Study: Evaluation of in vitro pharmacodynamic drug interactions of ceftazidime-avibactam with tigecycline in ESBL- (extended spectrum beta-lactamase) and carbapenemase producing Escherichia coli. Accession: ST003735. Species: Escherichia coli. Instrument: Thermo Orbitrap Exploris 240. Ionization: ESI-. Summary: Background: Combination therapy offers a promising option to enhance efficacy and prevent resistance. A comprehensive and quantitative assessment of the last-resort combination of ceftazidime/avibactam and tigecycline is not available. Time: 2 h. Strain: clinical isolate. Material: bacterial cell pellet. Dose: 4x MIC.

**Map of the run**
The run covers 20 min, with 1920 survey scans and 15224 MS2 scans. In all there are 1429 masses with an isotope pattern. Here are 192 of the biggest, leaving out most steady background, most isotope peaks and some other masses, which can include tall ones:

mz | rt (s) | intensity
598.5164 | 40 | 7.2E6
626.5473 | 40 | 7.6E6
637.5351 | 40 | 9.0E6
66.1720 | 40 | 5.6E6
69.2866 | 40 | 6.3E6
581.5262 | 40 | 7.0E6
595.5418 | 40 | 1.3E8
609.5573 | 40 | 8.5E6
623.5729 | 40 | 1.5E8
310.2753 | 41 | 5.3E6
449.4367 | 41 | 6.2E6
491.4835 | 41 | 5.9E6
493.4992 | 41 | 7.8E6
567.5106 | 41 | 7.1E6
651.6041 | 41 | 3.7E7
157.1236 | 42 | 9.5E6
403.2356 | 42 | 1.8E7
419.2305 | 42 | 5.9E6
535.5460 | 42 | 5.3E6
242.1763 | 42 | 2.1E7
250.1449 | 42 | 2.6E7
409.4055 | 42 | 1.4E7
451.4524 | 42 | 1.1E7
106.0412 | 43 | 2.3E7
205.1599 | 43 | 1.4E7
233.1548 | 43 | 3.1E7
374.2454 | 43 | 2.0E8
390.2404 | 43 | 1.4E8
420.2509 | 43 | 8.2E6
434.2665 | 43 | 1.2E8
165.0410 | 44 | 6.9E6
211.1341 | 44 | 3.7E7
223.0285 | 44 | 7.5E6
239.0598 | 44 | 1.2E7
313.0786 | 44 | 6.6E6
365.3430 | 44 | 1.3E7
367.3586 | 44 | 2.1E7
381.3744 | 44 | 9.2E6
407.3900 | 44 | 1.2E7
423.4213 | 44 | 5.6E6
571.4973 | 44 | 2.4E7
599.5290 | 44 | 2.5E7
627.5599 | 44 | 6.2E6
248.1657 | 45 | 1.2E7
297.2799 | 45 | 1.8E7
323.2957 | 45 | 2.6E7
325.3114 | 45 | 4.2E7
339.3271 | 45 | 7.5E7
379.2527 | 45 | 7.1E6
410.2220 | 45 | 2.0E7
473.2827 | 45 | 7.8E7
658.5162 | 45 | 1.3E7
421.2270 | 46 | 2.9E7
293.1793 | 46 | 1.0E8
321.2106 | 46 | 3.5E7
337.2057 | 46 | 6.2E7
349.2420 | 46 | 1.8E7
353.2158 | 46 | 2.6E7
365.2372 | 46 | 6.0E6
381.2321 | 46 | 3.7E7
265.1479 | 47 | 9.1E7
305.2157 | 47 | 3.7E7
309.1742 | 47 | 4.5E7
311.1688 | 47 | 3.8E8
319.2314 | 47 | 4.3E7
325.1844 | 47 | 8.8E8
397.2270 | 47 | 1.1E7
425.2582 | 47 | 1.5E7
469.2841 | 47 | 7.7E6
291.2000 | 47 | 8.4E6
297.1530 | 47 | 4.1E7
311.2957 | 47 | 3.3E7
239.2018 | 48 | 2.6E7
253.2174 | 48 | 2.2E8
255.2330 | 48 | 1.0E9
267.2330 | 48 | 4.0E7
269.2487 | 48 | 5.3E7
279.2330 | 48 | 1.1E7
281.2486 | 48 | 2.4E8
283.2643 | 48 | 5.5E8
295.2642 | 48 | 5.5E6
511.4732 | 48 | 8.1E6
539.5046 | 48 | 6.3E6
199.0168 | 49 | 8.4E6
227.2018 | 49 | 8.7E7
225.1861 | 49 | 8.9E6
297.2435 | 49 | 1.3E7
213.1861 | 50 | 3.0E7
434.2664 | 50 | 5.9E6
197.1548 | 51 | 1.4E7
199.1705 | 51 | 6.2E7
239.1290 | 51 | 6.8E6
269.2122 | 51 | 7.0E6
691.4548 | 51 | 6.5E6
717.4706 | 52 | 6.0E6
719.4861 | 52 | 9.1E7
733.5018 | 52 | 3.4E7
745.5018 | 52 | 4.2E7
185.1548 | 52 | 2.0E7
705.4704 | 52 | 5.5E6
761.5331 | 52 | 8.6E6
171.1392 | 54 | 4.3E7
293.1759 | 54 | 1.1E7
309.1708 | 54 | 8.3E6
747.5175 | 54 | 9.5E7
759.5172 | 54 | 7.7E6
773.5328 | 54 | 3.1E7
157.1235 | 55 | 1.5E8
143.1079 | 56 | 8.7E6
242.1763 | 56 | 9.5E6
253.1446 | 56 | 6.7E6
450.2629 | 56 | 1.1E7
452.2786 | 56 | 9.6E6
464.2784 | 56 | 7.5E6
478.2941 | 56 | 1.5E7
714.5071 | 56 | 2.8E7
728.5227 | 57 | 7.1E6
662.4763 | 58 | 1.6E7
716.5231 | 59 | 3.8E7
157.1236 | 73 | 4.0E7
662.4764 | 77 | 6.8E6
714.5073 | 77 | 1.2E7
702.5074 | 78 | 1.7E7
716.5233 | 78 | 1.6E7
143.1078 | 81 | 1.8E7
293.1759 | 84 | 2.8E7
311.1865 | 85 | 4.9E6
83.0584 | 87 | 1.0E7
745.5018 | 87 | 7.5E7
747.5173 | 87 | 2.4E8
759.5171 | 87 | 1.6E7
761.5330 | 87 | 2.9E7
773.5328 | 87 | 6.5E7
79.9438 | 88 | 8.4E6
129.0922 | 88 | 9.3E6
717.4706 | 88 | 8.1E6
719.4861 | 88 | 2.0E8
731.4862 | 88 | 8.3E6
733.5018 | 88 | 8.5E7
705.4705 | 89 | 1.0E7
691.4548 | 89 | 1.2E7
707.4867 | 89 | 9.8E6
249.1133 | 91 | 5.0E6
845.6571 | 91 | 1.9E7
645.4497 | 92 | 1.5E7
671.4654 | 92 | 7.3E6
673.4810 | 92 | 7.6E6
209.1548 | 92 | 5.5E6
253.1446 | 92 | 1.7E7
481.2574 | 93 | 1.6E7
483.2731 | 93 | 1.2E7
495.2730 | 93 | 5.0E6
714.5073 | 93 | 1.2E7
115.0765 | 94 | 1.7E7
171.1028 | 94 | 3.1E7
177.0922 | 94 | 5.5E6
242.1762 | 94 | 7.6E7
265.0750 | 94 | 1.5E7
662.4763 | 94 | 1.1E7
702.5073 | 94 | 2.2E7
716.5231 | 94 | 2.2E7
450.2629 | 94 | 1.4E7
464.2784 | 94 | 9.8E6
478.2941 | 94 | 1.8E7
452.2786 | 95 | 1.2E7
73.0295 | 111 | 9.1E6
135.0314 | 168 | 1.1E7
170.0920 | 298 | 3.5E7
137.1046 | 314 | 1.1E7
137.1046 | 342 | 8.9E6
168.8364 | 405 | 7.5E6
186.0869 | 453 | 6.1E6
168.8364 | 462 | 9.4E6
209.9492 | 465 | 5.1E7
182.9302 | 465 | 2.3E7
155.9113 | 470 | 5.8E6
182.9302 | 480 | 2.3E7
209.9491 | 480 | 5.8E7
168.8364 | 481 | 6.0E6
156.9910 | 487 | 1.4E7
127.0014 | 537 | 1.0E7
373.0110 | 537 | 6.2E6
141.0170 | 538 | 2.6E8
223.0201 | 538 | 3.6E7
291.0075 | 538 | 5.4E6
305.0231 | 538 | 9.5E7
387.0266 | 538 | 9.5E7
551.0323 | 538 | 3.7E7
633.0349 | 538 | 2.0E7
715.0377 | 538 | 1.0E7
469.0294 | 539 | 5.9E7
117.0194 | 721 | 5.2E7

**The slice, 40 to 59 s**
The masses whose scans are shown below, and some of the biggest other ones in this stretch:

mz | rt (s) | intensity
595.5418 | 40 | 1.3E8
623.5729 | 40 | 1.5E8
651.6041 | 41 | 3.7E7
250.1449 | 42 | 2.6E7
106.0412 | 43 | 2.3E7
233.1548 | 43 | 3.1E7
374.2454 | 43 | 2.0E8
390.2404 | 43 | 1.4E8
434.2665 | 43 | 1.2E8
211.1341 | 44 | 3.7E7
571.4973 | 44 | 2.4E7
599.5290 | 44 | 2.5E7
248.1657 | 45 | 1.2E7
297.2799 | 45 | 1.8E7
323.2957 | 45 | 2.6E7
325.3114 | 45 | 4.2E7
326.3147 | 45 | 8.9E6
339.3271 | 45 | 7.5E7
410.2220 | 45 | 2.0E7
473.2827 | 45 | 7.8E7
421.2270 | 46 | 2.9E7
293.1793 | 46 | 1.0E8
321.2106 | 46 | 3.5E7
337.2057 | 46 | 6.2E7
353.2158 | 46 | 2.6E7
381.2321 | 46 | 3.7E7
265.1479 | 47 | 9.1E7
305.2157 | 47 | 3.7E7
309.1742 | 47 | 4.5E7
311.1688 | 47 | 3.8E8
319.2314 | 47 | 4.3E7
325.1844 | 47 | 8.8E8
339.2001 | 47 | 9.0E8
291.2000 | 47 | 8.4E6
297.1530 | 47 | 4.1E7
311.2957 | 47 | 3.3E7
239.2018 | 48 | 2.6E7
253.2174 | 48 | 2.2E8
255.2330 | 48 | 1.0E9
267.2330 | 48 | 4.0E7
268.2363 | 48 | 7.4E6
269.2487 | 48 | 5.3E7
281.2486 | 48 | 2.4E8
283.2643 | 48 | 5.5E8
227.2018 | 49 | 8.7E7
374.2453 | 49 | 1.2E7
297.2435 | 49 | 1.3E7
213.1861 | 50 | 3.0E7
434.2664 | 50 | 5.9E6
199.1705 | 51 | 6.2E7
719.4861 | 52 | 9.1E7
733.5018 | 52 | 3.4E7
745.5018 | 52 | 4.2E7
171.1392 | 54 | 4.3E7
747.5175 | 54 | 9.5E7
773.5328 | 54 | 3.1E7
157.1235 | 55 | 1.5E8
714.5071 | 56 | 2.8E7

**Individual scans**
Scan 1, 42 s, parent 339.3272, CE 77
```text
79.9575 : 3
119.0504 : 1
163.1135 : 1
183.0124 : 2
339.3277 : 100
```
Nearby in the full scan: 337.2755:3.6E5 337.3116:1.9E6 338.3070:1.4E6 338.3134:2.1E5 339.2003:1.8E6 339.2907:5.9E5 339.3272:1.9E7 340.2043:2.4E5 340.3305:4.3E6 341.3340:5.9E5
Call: Tentative composition C22H43O2-. May be an in-source fragment.

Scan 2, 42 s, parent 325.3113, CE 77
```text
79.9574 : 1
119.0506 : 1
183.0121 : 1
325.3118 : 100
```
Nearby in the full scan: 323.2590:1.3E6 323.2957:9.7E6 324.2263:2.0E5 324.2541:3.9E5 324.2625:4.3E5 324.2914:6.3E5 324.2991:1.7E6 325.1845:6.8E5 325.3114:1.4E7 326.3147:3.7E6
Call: Tentative composition C21H41O2-.

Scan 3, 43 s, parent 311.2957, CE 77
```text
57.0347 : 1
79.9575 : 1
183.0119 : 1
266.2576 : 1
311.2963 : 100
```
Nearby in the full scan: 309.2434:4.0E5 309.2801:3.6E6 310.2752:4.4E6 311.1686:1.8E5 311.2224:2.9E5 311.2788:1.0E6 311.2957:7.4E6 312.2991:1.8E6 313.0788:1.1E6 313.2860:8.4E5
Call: Ion formula C20H39O2-; adduct and structure open. A better scan would help confirm this.

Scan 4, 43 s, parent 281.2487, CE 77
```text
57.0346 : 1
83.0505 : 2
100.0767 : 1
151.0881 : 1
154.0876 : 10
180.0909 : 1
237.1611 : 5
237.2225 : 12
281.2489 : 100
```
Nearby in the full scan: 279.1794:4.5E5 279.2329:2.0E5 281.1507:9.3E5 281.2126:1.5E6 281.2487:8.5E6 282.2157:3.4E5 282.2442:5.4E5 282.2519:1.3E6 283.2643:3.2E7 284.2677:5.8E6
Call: Likely formula C18H34O2 ([M-H]-, ion C18H33O2-).

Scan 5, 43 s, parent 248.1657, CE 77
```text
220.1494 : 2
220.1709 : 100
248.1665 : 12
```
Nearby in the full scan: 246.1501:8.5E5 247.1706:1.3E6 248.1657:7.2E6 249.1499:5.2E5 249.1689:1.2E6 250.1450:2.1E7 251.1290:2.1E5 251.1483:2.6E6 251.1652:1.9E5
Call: Precursor loses CO to 220.1709. Tentative composition C15H22NO2-. Estimated probability 0.81.

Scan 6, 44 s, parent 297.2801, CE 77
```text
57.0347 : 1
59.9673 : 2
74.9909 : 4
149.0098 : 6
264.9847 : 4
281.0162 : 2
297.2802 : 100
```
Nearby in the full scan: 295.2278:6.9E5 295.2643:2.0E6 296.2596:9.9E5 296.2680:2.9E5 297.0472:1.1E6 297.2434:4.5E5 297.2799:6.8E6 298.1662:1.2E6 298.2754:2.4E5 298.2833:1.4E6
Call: Ion formula C19H37O2-; adduct and structure open.

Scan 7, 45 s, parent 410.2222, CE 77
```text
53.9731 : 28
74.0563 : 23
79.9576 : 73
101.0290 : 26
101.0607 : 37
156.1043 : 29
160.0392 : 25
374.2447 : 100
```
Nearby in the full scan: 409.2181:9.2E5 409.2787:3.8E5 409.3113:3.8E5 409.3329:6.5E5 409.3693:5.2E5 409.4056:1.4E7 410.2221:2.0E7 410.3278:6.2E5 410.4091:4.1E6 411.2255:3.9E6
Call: Precursor loses HCl to 374.2447. Tentative composition C21H33ClN3O3-. This ion alone may not settle the call.

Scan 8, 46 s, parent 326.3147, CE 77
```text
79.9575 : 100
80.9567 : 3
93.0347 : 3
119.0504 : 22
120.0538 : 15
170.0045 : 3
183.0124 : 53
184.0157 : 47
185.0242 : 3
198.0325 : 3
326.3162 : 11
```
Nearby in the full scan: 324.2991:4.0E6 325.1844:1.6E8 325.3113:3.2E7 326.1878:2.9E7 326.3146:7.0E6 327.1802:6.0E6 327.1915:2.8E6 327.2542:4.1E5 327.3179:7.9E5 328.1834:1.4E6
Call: Tentative composition C21H41O2-. What was isolated is the M+1 isotope of that ion. The spectrum may be mixed.

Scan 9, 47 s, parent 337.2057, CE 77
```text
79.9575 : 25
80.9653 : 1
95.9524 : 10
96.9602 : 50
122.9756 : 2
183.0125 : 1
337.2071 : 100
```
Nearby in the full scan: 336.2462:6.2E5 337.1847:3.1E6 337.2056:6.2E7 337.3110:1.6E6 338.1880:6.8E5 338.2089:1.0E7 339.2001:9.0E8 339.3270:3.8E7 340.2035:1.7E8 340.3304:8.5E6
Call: [M-H]- of C16H34O5S; probably 2-tetradecoxyethyl hydrogen sulfate, CCCCCCCCCCCCCCOCCOS(=O)(=O)O or a near isomer. Estimated probability 0.79. Likely class: Organic sulfuric acids and derivatives.

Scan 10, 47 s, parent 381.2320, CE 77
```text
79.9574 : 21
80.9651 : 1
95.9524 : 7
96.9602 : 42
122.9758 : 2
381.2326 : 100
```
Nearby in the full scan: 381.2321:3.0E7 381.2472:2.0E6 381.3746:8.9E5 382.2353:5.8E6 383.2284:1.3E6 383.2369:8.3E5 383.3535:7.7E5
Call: [M-H]- of C18H38O6S; a weak lead is 2-(2-tetradecoxyethoxy)ethyl hydrogen sulfate, CCCCCCCCCCCCCCOCCOCCOS(=O)(=O)O or something close to it. Estimated probability 0.59. Likely class: Organic sulfuric acids and derivatives.

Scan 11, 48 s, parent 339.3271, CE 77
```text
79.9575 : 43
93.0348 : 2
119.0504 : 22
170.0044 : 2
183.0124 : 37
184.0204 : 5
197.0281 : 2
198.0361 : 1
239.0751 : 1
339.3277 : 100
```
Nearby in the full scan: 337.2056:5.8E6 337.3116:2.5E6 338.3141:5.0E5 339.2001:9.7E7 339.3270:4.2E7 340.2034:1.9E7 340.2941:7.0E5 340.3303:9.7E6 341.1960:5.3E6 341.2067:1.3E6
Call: Tentative composition C22H43O2-. May be an in-source fragment. The spectrum may be mixed.

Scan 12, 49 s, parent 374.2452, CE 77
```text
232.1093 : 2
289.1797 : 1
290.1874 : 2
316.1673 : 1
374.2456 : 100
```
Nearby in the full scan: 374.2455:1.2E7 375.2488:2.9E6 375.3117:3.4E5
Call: [M-H]- of C21H33N3O3; best candidate, uncertain: CC(C)(C)C(=O)Nc1cc(NC(=O)C(C)(C)C)cc(NC(=O)C(C)(C)C)c1. Estimated probability 0.55. Likely class: Benzene and substituted derivatives.
Candidates for C21H33N3O3 [M-H]-, with the chance of each:
  CC(C)(C)C(=O)Nc1cc(NC(=O)C(C)(C)C)cc(NC(=O)C(C)(C)C)c1, p=55%
  other, p=45%

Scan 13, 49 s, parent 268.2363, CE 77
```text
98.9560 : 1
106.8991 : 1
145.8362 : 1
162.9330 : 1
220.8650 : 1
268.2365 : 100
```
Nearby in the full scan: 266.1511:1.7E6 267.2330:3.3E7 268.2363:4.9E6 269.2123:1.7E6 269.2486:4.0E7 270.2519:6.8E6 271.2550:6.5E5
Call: Tentative composition C17H31O2-. What was isolated is the M+1 isotope of that ion.

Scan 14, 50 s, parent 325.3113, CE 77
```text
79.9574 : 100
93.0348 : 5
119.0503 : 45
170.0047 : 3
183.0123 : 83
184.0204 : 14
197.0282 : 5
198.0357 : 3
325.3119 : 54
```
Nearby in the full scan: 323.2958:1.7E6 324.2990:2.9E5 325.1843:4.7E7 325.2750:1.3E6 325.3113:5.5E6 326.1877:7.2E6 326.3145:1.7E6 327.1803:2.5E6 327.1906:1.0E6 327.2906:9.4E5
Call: Tentative composition C21H41O2-. The spectrum may be mixed.

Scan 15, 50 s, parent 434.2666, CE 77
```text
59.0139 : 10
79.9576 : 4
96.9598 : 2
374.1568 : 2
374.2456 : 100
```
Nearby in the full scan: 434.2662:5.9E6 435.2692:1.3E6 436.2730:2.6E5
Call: Appears at about the same time as scan 12, and the two masses fit one molecule, C21H33N3O3, as [M-H]- there and [M+CH3COO]- here. That would make the ion C23H36N3O5-.
Candidates for C21H33N3O3 [M+CH3COO]-, with the chance of each:
  CC(C)(C)C(=O)Nc1cc(NC(=O)C(C)(C)C)cc(NC(=O)C(C)(C)C)c1, p=49%
  N-[3,5-bis(3-methylbutanoylamino)phenyl]-3-methylbutanamide, CC(C)CC(=O)Nc1cc(NC(=O)CC(C)C)cc(NC(=O)CC(C)C)c1, p=4%
  other, p=47%

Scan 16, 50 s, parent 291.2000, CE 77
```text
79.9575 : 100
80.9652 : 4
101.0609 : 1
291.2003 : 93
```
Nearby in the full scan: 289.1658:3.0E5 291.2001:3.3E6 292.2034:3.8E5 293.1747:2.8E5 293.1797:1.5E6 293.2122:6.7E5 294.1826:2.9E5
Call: Tentative composition C15H31O3S-. Estimated probability 0.60.
Candidates for C15H32O3S [M-H]-, with the chance of each:
  pentadecane-1-sulfonic acid, CCCCCCCCCCCCCCCS(=O)(=O)O, p=22%
  2-methyltetradecane-1-sulfonic acid, CCCCCCCCCCCCC(C)CS(=O)(=O)O, p=3%
  other, p=75%

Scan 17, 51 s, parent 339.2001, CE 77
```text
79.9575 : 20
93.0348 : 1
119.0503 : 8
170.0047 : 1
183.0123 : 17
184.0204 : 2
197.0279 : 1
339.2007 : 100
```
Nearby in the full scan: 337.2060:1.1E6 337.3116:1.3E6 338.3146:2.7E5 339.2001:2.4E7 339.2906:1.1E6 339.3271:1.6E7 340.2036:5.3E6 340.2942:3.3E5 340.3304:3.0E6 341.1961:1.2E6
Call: Likely calcium adduct ion: CaC13H35N2O3S-. Estimated probability 0.50.

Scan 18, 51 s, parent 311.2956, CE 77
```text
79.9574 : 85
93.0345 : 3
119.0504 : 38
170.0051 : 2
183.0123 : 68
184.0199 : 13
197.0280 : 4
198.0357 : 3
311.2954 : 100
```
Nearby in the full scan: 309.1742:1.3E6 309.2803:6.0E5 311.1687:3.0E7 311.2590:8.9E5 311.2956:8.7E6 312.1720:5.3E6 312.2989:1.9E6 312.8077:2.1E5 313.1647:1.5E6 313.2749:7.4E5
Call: Likely formula C20H40O2 ([M-H]-, ion C20H39O2-). The spectrum may be mixed.

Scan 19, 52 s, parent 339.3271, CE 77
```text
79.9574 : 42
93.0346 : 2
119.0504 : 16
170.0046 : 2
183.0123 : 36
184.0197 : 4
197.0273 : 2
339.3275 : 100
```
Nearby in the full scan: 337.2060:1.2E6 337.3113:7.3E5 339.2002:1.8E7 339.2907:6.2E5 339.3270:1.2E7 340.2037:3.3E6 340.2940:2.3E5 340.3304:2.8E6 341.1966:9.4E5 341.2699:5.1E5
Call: Tentative composition C22H43O2-. The spectrum may be mixed.

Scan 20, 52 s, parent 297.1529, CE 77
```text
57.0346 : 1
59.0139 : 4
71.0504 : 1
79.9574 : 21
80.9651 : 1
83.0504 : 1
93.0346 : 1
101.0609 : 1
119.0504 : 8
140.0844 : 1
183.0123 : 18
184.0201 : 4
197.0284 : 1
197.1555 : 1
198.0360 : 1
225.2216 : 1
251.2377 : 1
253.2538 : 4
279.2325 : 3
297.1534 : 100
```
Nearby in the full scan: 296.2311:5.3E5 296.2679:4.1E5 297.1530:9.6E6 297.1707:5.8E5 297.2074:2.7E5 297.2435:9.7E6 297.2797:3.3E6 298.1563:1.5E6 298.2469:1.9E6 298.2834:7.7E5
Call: [M-H]- of C16H26O3S; a weak lead is 4-decan-3-ylbenzenesulfonic acid, CCCCCCCC(CC)c1ccc(S(=O)(=O)O)cc1 or something close to it. Estimated probability 0.50. Likely class: Benzene and substituted derivatives. The spectrum may be mixed.
Candidates for C16H26O3S [M-H]-, with the chance of each:
  4-decan-3-ylbenzenesulfonic acid, CCCCCCCC(CC)c1ccc(S(=O)(=O)O)cc1, p=26%
  4-decan-5-ylbenzenesulfonic acid, CCCCCC(CCCC)c1ccc(S(=O)(=O)O)cc1, p=13%
  C10-LAS, CCCCCCC(CCC)c1ccc(S(=O)(=O)O)cc1, p=10%
  4-decan-2-ylbenzenesulfonic acid, CCCCCCCCC(C)c1ccc(S(=O)(=O)O)cc1, p=9%
  other, p=42%

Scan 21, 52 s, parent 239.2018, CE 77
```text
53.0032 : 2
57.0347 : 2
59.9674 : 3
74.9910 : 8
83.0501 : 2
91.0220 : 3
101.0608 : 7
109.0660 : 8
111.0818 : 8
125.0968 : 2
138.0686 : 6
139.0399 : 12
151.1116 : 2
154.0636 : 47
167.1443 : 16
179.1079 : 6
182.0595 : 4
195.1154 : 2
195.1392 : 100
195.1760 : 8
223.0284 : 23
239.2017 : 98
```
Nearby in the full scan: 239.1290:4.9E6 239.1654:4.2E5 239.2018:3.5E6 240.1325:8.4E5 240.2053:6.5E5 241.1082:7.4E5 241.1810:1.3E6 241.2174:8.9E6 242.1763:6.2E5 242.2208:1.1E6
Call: No confident formula. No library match. The spectrum may be mixed.

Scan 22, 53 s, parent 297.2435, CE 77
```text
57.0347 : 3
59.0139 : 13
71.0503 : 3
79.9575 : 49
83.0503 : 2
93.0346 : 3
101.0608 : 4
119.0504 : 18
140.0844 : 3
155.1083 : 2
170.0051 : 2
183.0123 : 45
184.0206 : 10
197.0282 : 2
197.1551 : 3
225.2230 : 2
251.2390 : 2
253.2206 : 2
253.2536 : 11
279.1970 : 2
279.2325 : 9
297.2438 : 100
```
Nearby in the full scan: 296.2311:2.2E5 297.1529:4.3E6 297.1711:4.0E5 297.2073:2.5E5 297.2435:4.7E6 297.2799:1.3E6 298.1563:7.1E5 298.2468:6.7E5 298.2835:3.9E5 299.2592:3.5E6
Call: Likely formula C18H34O3 ([M-H]-, ion C18H33O3-). The spectrum may be mixed.

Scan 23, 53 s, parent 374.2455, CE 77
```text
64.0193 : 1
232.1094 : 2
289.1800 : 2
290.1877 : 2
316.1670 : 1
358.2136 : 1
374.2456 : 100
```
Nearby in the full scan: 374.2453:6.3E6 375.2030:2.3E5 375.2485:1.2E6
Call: [M-H]- of C21H33N3O3; best candidate, uncertain: CC(C)(C)C(=O)Nc1cc(NC(=O)C(C)(C)C)cc(NC(=O)C(C)(C)C)c1. Estimated probability 0.64.
Candidates for C21H33N3O3 [M-H]-, with the chance of each:
  CC(C)(C)C(=O)Nc1cc(NC(=O)C(C)(C)C)cc(NC(=O)C(C)(C)C)c1, p=64%
  CC(C)(C)C(=O)Nc1ccc(NC(=O)C(C)(C)C)c(NC(=O)C(C)(C)C)c1, p=3%
  other, p=33%

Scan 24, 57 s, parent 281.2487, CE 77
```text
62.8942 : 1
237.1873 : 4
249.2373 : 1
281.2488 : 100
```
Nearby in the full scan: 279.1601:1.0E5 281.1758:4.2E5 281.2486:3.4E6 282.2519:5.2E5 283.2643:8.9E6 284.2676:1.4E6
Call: Ion formula C18H33O2-; adduct and structure open. A better scan would help confirm this.

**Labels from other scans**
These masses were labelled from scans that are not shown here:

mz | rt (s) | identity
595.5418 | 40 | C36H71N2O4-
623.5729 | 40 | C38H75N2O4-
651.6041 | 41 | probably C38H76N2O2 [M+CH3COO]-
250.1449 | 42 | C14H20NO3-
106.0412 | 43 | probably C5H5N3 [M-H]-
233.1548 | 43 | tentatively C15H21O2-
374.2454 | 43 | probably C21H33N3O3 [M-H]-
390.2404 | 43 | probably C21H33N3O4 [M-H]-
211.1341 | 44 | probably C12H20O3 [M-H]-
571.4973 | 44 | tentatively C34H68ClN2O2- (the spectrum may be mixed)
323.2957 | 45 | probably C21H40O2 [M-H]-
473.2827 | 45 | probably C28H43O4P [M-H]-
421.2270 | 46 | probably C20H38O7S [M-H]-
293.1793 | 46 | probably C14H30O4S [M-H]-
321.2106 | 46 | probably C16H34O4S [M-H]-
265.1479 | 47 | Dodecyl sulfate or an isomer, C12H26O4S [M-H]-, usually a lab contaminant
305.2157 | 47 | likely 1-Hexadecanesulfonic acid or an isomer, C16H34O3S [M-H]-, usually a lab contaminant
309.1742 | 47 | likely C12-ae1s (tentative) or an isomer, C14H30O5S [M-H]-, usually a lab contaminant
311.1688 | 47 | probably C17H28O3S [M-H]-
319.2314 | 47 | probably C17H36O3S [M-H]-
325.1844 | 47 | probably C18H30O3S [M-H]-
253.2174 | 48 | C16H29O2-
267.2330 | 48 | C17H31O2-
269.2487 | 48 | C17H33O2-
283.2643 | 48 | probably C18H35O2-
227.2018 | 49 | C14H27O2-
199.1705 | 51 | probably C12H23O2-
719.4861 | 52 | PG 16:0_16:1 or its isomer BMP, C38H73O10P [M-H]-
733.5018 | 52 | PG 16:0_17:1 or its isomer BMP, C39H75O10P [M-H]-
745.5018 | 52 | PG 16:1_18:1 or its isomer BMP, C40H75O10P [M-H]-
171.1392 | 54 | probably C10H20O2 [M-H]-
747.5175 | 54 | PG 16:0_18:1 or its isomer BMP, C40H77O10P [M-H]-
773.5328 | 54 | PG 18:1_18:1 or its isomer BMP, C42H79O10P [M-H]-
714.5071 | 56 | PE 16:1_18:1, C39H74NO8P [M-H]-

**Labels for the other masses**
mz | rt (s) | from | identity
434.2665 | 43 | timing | probably [M+CH3COO]- of the molecule that gives 374.2454 (C21H33N3O3)
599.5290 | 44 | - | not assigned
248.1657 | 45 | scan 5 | tentatively C15H22NO2-
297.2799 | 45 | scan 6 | probably C19H37O2-
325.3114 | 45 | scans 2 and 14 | tentatively C21H41O2-
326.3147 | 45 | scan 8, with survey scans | probably an isotope peak of 325.3114
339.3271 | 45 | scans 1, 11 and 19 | tentatively C22H43O2-
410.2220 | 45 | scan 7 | tentatively C21H33ClN3O3-
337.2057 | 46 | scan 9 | likely 2-tetradecoxyethyl hydrogen sulfate or an isomer, C16H34O5S [M-H]-, usually a lab contaminant
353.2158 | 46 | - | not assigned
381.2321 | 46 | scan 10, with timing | tentatively 2-(2-tetradecoxyethoxy)ethyl hydrogen sulfate or an isomer, C18H38O6S [M-H]-, usually a lab contaminant, though it may just be [M+CH3COO]- of the molecule that gives 321.2106 (C16H34O4S)
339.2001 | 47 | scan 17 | probably a calcium adduct ion
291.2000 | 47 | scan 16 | tentatively C15H31O3S-
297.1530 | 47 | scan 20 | tentatively 4-decan-3-ylbenzenesulfonic acid or an isomer, C16H26O3S [M-H]- (the spectrum may be mixed), usually a lab contaminant
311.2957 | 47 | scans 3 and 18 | probably C20H40O2 [M-H]- (the spectrum may be mixed)
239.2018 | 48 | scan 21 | not assigned
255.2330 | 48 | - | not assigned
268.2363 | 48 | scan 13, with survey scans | probably an isotope peak of 267.2330
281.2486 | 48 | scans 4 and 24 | probably C18H34O2 [M-H]-
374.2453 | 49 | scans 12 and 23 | tentatively CC(C)(C)C(=O)Nc1cc(NC(=O)C(C)(C)C)cc(NC(=O)C(C)(C)C)c1, C21H33N3O3 [M-H]-, usually a lab contaminant
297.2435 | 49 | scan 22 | probably C18H34O3 [M-H]- (the spectrum may be mixed)
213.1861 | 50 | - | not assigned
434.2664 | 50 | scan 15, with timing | probably [M+CH3COO]- of the molecule that gives 374.2453 (C21H33N3O3), usually a lab contaminant
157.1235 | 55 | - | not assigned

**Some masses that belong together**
- At 43 s, 2 masses probably come from one molecule, C21H33N3O3: 374.2454 [M-H]- and 434.2665 [M+CH3COO]-.
- At 49 s, 2 masses probably come from one molecule, tentatively CC(C)(C)C(=O)Nc1cc(NC(=O)C(C)(C)C)cc(NC(=O)C(C)(C)C)c1 (C21H33N3O3), usually a lab contaminant: 374.2453 [M-H]- and 434.2664 [M+CH3COO]-.